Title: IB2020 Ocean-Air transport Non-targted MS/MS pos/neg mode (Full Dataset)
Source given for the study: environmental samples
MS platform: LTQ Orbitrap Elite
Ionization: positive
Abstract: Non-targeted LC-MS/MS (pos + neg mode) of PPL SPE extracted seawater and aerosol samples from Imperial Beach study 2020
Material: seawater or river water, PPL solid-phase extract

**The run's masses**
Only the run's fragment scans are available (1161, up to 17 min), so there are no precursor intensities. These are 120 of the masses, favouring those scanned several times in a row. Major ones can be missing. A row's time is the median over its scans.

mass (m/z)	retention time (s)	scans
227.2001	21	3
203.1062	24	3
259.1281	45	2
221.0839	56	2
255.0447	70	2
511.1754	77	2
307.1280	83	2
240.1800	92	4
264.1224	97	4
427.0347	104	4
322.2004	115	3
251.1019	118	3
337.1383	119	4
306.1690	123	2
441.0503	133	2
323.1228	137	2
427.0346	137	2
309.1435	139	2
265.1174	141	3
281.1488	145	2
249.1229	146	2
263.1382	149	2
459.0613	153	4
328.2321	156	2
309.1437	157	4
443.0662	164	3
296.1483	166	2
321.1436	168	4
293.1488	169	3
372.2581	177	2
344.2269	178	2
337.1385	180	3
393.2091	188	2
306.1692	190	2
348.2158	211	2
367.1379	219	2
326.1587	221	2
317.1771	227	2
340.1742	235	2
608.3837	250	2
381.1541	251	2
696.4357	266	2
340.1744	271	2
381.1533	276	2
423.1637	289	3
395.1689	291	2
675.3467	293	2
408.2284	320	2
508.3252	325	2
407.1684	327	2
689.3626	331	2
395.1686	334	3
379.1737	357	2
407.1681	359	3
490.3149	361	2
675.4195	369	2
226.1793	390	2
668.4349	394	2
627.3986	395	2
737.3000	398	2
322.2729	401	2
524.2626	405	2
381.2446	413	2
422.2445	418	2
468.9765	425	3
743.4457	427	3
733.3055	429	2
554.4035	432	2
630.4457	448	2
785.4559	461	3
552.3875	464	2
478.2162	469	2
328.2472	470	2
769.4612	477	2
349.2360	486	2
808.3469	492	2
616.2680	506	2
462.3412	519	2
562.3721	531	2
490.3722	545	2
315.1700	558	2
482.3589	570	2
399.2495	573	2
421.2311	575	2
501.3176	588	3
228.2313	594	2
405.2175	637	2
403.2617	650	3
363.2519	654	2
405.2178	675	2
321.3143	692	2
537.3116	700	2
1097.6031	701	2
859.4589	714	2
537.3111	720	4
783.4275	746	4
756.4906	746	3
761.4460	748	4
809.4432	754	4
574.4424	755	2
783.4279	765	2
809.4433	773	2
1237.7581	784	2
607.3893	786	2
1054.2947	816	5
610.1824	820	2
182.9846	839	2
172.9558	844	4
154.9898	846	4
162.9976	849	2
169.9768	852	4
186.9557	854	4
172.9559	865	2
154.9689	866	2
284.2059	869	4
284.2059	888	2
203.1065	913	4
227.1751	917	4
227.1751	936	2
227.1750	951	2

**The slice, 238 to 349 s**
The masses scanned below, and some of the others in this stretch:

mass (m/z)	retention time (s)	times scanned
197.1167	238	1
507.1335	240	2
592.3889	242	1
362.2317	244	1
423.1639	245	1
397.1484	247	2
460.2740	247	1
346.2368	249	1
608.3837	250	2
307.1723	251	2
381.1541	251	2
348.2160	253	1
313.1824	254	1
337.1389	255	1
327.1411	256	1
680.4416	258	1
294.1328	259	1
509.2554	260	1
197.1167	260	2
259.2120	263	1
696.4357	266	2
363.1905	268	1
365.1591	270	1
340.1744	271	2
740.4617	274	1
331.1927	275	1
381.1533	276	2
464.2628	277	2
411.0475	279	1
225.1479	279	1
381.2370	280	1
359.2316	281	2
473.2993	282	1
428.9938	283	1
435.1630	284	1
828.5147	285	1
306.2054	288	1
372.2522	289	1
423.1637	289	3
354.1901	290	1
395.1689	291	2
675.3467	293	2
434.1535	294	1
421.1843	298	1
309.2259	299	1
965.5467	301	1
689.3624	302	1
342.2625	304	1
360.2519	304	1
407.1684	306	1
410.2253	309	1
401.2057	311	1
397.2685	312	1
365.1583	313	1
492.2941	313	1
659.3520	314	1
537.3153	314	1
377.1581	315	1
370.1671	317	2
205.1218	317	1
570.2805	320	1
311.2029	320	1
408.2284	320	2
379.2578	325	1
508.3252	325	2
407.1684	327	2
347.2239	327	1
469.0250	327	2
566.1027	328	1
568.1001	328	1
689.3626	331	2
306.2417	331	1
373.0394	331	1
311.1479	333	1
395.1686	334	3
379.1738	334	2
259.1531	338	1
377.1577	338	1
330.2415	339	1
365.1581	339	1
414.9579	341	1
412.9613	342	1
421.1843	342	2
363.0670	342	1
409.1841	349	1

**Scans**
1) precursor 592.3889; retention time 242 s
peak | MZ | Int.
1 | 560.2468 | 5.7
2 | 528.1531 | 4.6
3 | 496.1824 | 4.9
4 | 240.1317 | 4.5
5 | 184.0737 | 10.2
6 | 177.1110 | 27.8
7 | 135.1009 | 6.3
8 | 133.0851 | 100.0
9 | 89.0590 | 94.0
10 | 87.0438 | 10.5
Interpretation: Ion C26H58NO13+, likely [M+NH4]+ of C26H54O13; structure open. Likely class: Organooxygen compounds.
Chance of each structure for C26H54O13 [M+NH4]+: CCOCCOCCOCCOCCOCCOCCOCCOCCOCCOCCOCCOCCO (0.16) | OCCOCCOCCOCCOCCOCCCCOCCOCCOCCOCCOCCOCCO (0.09) | not listed (0.75)
Peak assignments: 177.1110: C8H17O4+ | 135.1009: C6H15O3+ | 133.0851: C6H13O3+ | 89.0590: C4H9O2+ | 87.0438: C4H7O2+

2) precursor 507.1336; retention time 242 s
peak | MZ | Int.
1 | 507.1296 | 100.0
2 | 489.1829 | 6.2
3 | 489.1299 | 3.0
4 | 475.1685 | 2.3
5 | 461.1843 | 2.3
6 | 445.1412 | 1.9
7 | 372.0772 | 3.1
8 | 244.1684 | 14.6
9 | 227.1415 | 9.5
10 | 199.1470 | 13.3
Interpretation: Unknown.

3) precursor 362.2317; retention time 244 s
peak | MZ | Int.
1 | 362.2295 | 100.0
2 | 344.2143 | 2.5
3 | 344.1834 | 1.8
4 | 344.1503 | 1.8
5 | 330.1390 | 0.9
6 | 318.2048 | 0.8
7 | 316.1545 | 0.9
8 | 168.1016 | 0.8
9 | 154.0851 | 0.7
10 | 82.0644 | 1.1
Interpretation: Composition C21H32NO4+; not identified further. This scan alone may not settle the call.

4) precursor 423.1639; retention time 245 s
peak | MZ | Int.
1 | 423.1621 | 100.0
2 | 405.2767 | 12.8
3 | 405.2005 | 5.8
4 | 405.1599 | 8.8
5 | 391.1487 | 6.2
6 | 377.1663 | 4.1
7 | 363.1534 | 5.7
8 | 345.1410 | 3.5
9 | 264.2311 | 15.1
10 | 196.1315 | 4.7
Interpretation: Composition C21H27O9+; not identified further. This scan alone may not settle the call.

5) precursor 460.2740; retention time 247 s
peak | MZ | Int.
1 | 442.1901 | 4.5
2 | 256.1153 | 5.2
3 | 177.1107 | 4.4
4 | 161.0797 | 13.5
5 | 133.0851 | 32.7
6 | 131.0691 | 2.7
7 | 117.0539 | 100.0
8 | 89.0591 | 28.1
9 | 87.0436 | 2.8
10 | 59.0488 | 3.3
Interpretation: Likely COC(=O)COCCOCCOCCOCCOCCOCCOCCOCCO (C19H38O11, [M+NH4]+). Likely class: Carboxylic acids and derivatives.
Chance of each structure for C19H38O11 [M+NH4]+: COC(=O)COCCOCCOCCOCCOCCOCCOCCOCCO (0.72) | O=C(O)CCOCCOCCOCCOCCOCCOCCOCCOCCO (0.05) | not listed (0.23)
Peak assignments: 177.1107: C8H17O4+ (piece *CCOCCOCCOCCO) | 161.0797: C7H13O4+ | 133.0851: C6H13O3+ (piece *CCOCCOCCO) | 117.0539: C5H9O3+ | 89.0591: C4H9O2+ (piece *CCOCCO)

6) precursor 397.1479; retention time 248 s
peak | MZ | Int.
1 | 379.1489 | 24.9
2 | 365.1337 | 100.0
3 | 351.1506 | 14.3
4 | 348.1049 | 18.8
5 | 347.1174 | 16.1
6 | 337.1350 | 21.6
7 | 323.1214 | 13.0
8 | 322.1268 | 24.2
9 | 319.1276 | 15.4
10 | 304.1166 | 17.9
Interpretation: Ion formula probably C19H25O9+. This scan alone may not settle the call.

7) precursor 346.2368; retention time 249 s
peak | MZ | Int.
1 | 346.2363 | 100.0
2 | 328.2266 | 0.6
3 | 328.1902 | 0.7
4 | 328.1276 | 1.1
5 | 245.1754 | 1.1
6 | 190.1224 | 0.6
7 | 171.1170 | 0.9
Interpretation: Composition C21H32NO3+; not identified further.

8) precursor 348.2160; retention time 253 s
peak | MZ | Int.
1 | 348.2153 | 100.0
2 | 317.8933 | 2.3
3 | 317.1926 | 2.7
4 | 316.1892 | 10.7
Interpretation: Ion formula probably C20H30NO4+.
Peak assignments: 348.2153: C20H30NO4+ precursor | 316.1892: C19H26NO3+ (loss of CH4O)

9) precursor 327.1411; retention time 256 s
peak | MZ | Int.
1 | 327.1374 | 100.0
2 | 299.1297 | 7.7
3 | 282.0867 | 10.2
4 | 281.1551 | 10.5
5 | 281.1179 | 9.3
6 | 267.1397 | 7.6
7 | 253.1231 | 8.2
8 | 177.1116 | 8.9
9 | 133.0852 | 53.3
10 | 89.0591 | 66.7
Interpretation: Fragments with one fitting formula: 133.0852 C6H13O3+, 89.0591 C4H9O2+.

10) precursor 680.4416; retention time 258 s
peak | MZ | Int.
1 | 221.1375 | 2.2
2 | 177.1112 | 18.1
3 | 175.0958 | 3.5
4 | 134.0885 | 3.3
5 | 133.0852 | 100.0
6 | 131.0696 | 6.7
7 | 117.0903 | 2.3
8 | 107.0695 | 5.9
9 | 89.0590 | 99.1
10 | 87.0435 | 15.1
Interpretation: Ion C30H66NO15+, likely [M+NH4]+ of C30H62O15; structure open. Likely class: Organooxygen compounds.
Chance of each structure for C30H62O15 [M+NH4]+: CCOCCOCCOCCOCCOCCOCCOCCOCCOCCOCCOCCOCCOCCOCCO (0.43) | OCCOCCOCCOCCOCCOCCOCCCCOCCOCCOCCOCCOCCOCCOCCO (0.17) | not listed (0.40)
Peak assignments: 177.1112: C8H17O4+ | 133.0852: C6H13O3+ | 131.0696: C6H11O3+ | 107.0695: C4H11O3+ | 89.0590: C4H9O2+ | 87.0435: C4H7O2+

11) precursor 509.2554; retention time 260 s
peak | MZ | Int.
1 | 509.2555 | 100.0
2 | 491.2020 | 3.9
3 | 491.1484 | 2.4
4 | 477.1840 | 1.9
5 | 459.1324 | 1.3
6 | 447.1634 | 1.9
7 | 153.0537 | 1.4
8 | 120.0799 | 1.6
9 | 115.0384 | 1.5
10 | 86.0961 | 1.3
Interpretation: Fragments with one fitting formula: 153.0537 C8H9O3+, 120.0799 C8H10N+, 115.0384 C5H7O3+, 86.0961 C5H12N+.

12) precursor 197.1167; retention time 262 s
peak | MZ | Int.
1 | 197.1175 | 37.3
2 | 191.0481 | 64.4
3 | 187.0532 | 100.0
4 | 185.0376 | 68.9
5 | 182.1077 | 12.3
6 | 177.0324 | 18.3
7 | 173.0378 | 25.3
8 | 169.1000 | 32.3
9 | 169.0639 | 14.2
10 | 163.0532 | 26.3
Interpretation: Composition C11H17O3+; not identified further. This scan alone may not settle the call.

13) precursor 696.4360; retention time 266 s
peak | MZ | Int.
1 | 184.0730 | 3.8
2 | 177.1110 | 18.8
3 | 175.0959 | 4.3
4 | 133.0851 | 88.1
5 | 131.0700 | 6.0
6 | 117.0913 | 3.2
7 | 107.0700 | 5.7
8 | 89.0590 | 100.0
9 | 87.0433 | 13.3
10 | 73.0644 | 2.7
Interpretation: Likely HO-PEG15-OH, OCCOCCOCCOCCOCCOCCOCCOCCOCCOCCOCCOCCOCCOCCOCCO (C30H62O16, [M+NH4]+).
Chance of each structure for C30H62O16 [M+NH4]+: HO-PEG15-OH, OCCOCCOCCOCCOCCOCCOCCOCCOCCOCCOCCOCCOCCOCCOCCO (0.88) | not listed (0.12)
Peak assignments: 177.1110: C8H17O4+ (piece *CCOCCOCCOCCO) | 175.0959: C8H15O4+ | 133.0851: C6H13O3+ (piece *CCOCCOCCO) | 131.0700: C6H11O3+ | 107.0700: C4H11O3+ (piece *OCCOCCO) | 89.0590: C4H9O2+ (piece *CCOCCO) | 87.0433: C4H7O2+

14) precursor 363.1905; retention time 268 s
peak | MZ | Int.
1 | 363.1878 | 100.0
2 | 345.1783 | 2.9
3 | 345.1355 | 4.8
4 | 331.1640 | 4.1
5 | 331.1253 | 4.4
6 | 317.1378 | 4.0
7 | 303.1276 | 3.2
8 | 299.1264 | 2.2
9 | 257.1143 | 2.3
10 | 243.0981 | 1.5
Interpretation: Losses from the precursor: H2O to 345.1783, CH4O to 331.1640.

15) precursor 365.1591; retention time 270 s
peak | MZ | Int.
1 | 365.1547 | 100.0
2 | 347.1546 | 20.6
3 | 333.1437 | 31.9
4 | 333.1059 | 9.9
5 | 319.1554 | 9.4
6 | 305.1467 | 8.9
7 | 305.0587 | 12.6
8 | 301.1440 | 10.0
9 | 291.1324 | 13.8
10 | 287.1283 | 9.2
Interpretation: Likely metal adduct ion.

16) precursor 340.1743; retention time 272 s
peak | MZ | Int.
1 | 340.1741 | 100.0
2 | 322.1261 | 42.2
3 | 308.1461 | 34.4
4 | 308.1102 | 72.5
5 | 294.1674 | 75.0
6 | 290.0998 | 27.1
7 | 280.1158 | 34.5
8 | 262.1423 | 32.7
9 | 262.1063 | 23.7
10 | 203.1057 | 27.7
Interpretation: Ion C17H26NO6+, likely [M+H]+ of C17H25NO6; structure open.
Peak assignments: 340.1741: C17H26NO6+ precursor | 294.1674: C16H24NO4+ (loss of CH2O2) | 280.1158: C14H18NO5+ (loss of C3H8O) | 262.1423: C15H20NO3+ (loss of C2H6O3) | 262.1063: C14H16NO4+ | 203.1057: C13H15O2+ (loss of C4H11NO4)

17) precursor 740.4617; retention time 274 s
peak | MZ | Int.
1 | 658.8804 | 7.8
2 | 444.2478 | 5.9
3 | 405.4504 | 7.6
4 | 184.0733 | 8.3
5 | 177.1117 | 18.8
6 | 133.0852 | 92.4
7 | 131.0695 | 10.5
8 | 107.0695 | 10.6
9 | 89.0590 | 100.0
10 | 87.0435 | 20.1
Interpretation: Likely HO-PEG16-OH, OCCOCCOCCOCCOCCOCCOCCOCCOCCOCCOCCOCCOCCOCCOCCOCCO (C32H66O17, [M+NH4]+).
Chance of each structure for C32H66O17 [M+NH4]+: HO-PEG16-OH, OCCOCCOCCOCCOCCOCCOCCOCCOCCOCCOCCOCCOCCOCCOCCOCCO (0.81) | not listed (0.19)
Peak assignments: 177.1117: C8H17O4+ (piece *CCOCCOCCOCCO) | 133.0852: C6H13O3+ (piece *CCOCCOCCO) | 131.0695: C6H11O3+ | 107.0695: C4H11O3+ (piece *OCCOCCO) | 89.0590: C4H9O2+ (piece *CCOCCO) | 87.0435: C4H7O2+

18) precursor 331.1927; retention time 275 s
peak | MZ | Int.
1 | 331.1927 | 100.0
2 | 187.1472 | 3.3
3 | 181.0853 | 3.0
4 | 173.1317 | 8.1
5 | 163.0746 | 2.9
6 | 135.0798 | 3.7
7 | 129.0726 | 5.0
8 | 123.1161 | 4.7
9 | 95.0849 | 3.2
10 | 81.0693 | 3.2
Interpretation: Candidate ion formulas, none certain: C17H31O4S+, score 0.59. Top candidate: [M+H]+ of C17H30O4S. Under C17H31O4S+: assigned ions: 187.1472 C14H19+, 181.0853 C10H13O3+, 173.1317 C13H17+, 163.0746 C10H11O2+, 135.0798 C9H11O+, 129.0726 C7H13S+, 123.1161 C9H15+, 95.0849 C7H11+, 81.0693 C6H9+.

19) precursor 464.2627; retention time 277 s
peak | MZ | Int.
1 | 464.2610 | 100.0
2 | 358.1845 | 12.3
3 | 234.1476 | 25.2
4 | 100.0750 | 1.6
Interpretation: Ion formula probably C25H38NO7+.
Peak assignments: 464.2610: C25H38NO7+ precursor | 358.1845: C17H28NO7+ (loss of C8H10) | 234.1476: C14H20NO2+ | 100.0750: C5H10NO+

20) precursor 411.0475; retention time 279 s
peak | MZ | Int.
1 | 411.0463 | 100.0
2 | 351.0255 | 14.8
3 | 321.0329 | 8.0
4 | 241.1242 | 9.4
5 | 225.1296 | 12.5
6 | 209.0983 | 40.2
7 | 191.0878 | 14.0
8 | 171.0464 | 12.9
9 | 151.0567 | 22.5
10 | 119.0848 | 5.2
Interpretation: Losses from the precursor: C2H4O2 to 351.0255. Fragments with one fitting formula: 119.0848 C9H11+. Candidate ion formulas, none certain: C16H20BrN4O2S+, score 0.33.

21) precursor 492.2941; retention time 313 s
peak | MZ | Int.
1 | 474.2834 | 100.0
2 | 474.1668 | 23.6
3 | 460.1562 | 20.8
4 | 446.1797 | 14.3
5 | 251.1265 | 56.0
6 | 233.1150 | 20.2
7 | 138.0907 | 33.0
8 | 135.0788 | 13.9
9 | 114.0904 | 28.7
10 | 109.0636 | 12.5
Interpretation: Composition C27H42NO7+; not identified further.
Peak assignments: 474.2834: C27H40NO6+ (loss of H2O) | 251.1265: C14H19O4+ | 233.1150: C14H17O3+ | 138.0907: C8H12NO+ | 135.0788: C9H11O+ | 114.0904: C6H12NO+ | 109.0636: C7H9O+

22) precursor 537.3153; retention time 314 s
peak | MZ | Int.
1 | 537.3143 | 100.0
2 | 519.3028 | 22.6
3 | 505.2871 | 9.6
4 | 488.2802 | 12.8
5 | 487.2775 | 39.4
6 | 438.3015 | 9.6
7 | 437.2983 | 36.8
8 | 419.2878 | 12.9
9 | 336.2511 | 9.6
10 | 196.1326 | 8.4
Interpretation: Ion formula probably C28H45N2O8+.
Peak assignments: 537.3143: C28H45N2O8+ precursor | 519.3028: C28H43N2O7+ (loss of H2O) | 505.2871: C27H41N2O7+ (loss of CH4O) | 487.2775: C27H39N2O6+ | 437.2983: C24H41N2O5+ (loss of C4H4O3) | 419.2878: C24H39N2O4+ (loss of C4H6O4) | 336.2511: C20H34NO3+ | 196.1326: C11H18NO2+

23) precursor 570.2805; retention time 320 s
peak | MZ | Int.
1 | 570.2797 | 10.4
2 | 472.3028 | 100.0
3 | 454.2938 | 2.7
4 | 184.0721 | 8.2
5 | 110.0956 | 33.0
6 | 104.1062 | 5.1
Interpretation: Losses from the precursor: H3PO4 to 472.3028. Candidate ion formulas, none certain: C28H45NO9P+, score 0.74. Top candidate: [M+H]+ of C28H44NO9P. Under C28H45NO9P+: fragment formulas: 472.3028 C28H42NO5+, 184.0721 C5H15NO4P+, 110.0956 C7H12N+, 104.1062 C5H14NO+.

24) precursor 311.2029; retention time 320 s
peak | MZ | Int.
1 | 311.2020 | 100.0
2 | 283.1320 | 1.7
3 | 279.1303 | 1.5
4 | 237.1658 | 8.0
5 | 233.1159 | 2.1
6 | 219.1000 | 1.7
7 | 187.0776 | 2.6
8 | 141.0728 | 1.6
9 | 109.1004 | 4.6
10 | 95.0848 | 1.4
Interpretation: Fragments with one fitting formula: 109.1004 C8H13+, 95.0848 C7H11+. Candidate ion formulas, none certain: C18H31O2S+, score 0.48.

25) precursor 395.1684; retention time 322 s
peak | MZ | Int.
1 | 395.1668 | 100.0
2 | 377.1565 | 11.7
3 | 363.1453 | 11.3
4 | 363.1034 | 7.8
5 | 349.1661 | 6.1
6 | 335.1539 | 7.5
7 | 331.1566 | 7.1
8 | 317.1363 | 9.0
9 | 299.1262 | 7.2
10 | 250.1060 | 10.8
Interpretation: Ion C20H27O8+, likely [M+H]+ of C20H26O8; structure open.

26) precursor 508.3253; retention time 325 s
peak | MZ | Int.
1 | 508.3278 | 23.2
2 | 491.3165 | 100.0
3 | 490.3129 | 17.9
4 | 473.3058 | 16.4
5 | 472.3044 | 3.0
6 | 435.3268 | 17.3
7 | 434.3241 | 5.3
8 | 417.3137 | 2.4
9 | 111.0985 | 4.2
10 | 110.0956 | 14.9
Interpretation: Ion formula probably C28H46NO7+. This scan alone may not settle the call. Some main peaks are unassigned, so the spectrum may be mixed.

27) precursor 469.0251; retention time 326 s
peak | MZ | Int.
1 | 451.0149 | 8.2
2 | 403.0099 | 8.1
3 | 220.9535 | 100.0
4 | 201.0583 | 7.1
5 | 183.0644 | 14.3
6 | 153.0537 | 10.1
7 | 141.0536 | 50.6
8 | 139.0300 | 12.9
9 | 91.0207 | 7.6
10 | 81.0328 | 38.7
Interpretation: Fragments with one fitting formula: 153.0537 C8H9O3+, 141.0536 C7H9O3+, 81.0328 C5H5O+.

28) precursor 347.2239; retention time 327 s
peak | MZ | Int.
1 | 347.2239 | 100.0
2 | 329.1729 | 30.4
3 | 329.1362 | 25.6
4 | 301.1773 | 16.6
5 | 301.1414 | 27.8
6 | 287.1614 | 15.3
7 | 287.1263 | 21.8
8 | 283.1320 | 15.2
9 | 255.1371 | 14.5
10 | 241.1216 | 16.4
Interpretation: Not annotated.

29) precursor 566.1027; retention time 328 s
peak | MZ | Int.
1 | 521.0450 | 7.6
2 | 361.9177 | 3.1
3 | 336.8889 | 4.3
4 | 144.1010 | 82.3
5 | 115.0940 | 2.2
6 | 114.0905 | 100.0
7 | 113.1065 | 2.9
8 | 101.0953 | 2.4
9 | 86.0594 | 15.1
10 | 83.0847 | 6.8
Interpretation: Fragments with one fitting formula: 144.1010 C7H14NO2+, 114.0905 C6H12NO+, 86.0594 C4H8NO+, 83.0847 C6H11+.

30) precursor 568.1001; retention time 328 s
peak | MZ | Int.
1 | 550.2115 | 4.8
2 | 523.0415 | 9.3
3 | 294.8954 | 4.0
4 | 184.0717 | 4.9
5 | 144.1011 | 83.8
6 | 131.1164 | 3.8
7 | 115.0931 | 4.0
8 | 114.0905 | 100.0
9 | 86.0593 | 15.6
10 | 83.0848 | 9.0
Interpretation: Fragments with one fitting formula: 144.1011 C7H14NO2+, 114.0905 C6H12NO+, 86.0593 C4H8NO+, 83.0848 C6H11+. Candidate ion formulas, none certain: C15H27N3O18P+, score 0.11.

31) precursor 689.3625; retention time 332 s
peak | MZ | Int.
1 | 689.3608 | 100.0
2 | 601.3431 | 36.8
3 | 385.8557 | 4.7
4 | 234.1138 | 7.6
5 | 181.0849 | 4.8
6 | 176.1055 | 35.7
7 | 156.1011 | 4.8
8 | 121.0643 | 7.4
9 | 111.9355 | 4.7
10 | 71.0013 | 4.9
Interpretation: Fragments with one fitting formula: 156.1011 C8H14NO2+, 121.0643 C8H9O+. Candidate ion formulas, none certain: C36H53N2O11+, score 0.13.

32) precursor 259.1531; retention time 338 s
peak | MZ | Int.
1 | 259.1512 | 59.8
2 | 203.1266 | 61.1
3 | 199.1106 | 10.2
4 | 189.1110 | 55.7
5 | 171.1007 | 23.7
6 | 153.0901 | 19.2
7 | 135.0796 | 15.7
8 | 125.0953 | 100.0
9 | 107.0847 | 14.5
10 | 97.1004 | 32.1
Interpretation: Ion C13H23O5+, likely [M+H]+ of C13H22O5; structure open.
Peak assignments: 259.1512: C13H23O5+ precursor | 203.1266: C10H19O4+ (loss of C3H4O) | 189.1110: C9H17O4+ (loss of C4H6O) | 171.1007: C9H15O3+ (loss of C4H8O2) | 153.0901: C9H13O2+ (loss of C4H10O3) | 135.0796: C9H11O+ | 125.0953: C8H13O+ (loss of C5H10O4) | 107.0847: C8H11+ (loss of C5H12O5) | 97.1004: C7H13+ (loss of C6H10O5)

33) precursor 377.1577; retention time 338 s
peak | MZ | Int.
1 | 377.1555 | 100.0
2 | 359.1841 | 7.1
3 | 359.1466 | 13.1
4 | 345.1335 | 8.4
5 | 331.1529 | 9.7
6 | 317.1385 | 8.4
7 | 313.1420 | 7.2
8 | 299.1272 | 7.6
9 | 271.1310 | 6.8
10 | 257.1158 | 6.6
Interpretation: This mass peaks at the same time as that of scan 25, and together they fit one molecule, C20H26O8, as [M+H]+ there and [M+H-H2O]+ here. So this ion is probably C20H25O7+.
Peak assignments: 377.1555: C20H25O7+ precursor | 359.1466: C20H23O6+ (loss of H2O) | 331.1529: C19H23O5+ (loss of CH2O2) | 313.1420: C19H21O4+ (loss of CH2O2 + H2O) | 271.1310: C17H19O3+ (loss of C3H6O4) | 257.1158: C16H17O3+ (loss of C4H8O4)

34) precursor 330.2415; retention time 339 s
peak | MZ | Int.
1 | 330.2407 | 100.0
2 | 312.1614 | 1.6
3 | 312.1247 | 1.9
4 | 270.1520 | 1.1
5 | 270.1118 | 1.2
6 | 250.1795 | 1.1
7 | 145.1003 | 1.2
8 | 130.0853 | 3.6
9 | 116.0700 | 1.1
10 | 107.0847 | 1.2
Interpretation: Ion formula probably C21H32NO2+.
Peak assignments: 330.2407: C21H32NO2+ precursor | 250.1795: C15H24NO2+ (loss of C6H8) | 145.1003: C11H13+ (loss of C10H19NO2) | 130.0853: C6H12NO2+ | 116.0700: C5H10NO2+ | 107.0847: C8H11+

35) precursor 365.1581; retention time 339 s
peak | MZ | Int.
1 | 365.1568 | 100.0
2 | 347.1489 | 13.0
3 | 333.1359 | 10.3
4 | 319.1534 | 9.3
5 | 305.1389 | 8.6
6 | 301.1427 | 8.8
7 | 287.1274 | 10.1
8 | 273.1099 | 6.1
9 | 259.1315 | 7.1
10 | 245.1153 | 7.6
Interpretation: Ion C19H25O7+, likely [M+H]+ of C19H24O7; structure open.

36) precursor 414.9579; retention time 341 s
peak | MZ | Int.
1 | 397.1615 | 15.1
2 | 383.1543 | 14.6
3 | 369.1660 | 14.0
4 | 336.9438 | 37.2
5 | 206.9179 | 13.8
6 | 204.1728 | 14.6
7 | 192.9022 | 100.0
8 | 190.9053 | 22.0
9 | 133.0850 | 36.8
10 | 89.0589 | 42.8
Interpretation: Likely inorganic or metal-containing ion. This scan alone may not settle the call.

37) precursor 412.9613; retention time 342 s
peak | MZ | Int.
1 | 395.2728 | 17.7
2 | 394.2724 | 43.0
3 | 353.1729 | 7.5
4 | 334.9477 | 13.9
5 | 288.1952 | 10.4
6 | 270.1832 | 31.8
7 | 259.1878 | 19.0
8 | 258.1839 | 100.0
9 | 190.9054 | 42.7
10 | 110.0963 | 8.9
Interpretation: Likely inorganic or metal-containing ion. This scan alone may not settle the call.

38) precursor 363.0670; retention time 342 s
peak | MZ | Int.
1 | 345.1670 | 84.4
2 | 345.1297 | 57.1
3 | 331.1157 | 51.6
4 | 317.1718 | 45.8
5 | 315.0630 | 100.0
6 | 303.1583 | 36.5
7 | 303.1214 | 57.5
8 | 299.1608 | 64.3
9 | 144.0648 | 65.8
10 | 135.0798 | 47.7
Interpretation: Losses from the precursor: CH4S to 315.0630. Fragments with one fitting formula: 144.0648 C6H10NO3+, 135.0798 C9H11O+.

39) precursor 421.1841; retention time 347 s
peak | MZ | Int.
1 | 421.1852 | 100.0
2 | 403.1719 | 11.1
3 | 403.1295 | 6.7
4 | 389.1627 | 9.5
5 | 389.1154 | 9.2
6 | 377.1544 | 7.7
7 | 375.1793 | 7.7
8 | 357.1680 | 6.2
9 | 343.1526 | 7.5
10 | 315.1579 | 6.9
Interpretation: Composition C22H29O8+; not identified further.
Peak assignments: 421.1852: C22H29O8+ precursor | 403.1719: C22H27O7+ (loss of H2O) | 357.1680: C21H25O5+ (loss of CH2O2 + H2O) | 343.1526: C20H23O5+ (loss of C2H6O3) | 315.1579: C19H23O4+ (loss of C3H6O4)

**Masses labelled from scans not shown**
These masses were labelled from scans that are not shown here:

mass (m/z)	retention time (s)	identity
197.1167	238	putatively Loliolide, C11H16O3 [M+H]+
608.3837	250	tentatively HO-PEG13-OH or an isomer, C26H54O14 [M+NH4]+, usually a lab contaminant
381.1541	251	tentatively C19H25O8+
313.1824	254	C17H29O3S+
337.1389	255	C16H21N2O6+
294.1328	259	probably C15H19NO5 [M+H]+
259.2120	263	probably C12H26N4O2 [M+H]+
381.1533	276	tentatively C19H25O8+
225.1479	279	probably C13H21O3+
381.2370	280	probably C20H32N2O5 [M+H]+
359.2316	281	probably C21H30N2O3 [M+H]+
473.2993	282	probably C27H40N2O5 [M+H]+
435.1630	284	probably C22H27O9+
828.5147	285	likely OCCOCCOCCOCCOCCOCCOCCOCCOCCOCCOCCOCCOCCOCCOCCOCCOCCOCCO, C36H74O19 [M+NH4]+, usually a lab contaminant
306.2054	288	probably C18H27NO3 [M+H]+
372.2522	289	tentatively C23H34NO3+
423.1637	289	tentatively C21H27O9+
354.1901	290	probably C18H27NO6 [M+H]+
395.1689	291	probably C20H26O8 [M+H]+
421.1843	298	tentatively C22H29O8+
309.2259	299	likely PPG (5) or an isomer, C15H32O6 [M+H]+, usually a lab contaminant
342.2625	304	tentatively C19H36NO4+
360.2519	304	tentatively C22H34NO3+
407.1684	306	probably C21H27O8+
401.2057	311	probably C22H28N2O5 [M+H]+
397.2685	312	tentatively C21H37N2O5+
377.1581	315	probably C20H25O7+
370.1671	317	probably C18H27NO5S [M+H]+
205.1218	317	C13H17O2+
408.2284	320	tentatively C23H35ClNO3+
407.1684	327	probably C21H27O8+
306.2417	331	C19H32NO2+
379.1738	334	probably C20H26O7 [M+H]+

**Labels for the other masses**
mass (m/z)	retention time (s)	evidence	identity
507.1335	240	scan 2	not assigned
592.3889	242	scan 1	probably C26H54O13 [M+NH4]+
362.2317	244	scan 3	probably C21H32NO4+
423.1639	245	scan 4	probably C21H27O9+
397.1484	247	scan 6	tentatively C19H25O9+
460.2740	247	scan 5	likely COC(=O)COCCOCCOCCOCCOCCOCCOCCOCCO, C19H38O11 [M+NH4]+, usually a lab contaminant
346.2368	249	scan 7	probably C21H32NO3+
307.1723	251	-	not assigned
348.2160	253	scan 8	tentatively C20H30NO4+
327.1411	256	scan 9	not assigned
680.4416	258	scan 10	probably C30H62O15 [M+NH4]+
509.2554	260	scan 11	not assigned
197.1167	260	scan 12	probably C11H17O3+
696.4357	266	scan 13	likely HO-PEG15-OH, C30H62O16 [M+NH4]+, usually a lab contaminant
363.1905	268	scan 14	not assigned
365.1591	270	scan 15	probably a metal adduct ion
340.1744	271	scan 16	probably C17H25NO6 [M+H]+
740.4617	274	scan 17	likely HO-PEG16-OH, C32H66O17 [M+NH4]+, usually a lab contaminant
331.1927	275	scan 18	not assigned
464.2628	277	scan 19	tentatively C25H38NO7+
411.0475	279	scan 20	not assigned
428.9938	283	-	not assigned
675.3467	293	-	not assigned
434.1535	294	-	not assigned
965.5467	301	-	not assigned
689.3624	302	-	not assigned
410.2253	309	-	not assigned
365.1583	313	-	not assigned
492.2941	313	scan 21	C27H42NO7+
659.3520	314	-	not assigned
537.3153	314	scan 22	tentatively C28H45N2O8+
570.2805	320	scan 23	not assigned
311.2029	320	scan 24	not assigned
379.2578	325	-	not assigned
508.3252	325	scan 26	tentatively C28H46NO7+ (the spectrum may be mixed)
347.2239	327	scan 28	not assigned
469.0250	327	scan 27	not assigned
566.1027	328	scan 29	not assigned
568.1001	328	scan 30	not assigned
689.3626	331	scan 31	not assigned
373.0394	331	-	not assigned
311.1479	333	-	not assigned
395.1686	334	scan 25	probably C20H26O8 [M+H]+
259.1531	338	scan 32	probably C13H22O5 [M+H]+
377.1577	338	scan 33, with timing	probably [M+H-H2O]+ of the molecule that gives 395.1686 (C20H26O8)
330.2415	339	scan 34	tentatively C21H32NO2+
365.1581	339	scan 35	probably C19H24O7 [M+H]+
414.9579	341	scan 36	probably an inorganic or metal-containing ion
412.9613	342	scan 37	probably an inorganic or metal-containing ion
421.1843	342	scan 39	C22H29O8+
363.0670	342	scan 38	not assigned
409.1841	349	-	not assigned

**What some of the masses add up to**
- At 334 s, 2 masses probably come from one molecule, C20H26O8: 395.1686 [M+H]+ and 377.1577 [M+H-H2O]+.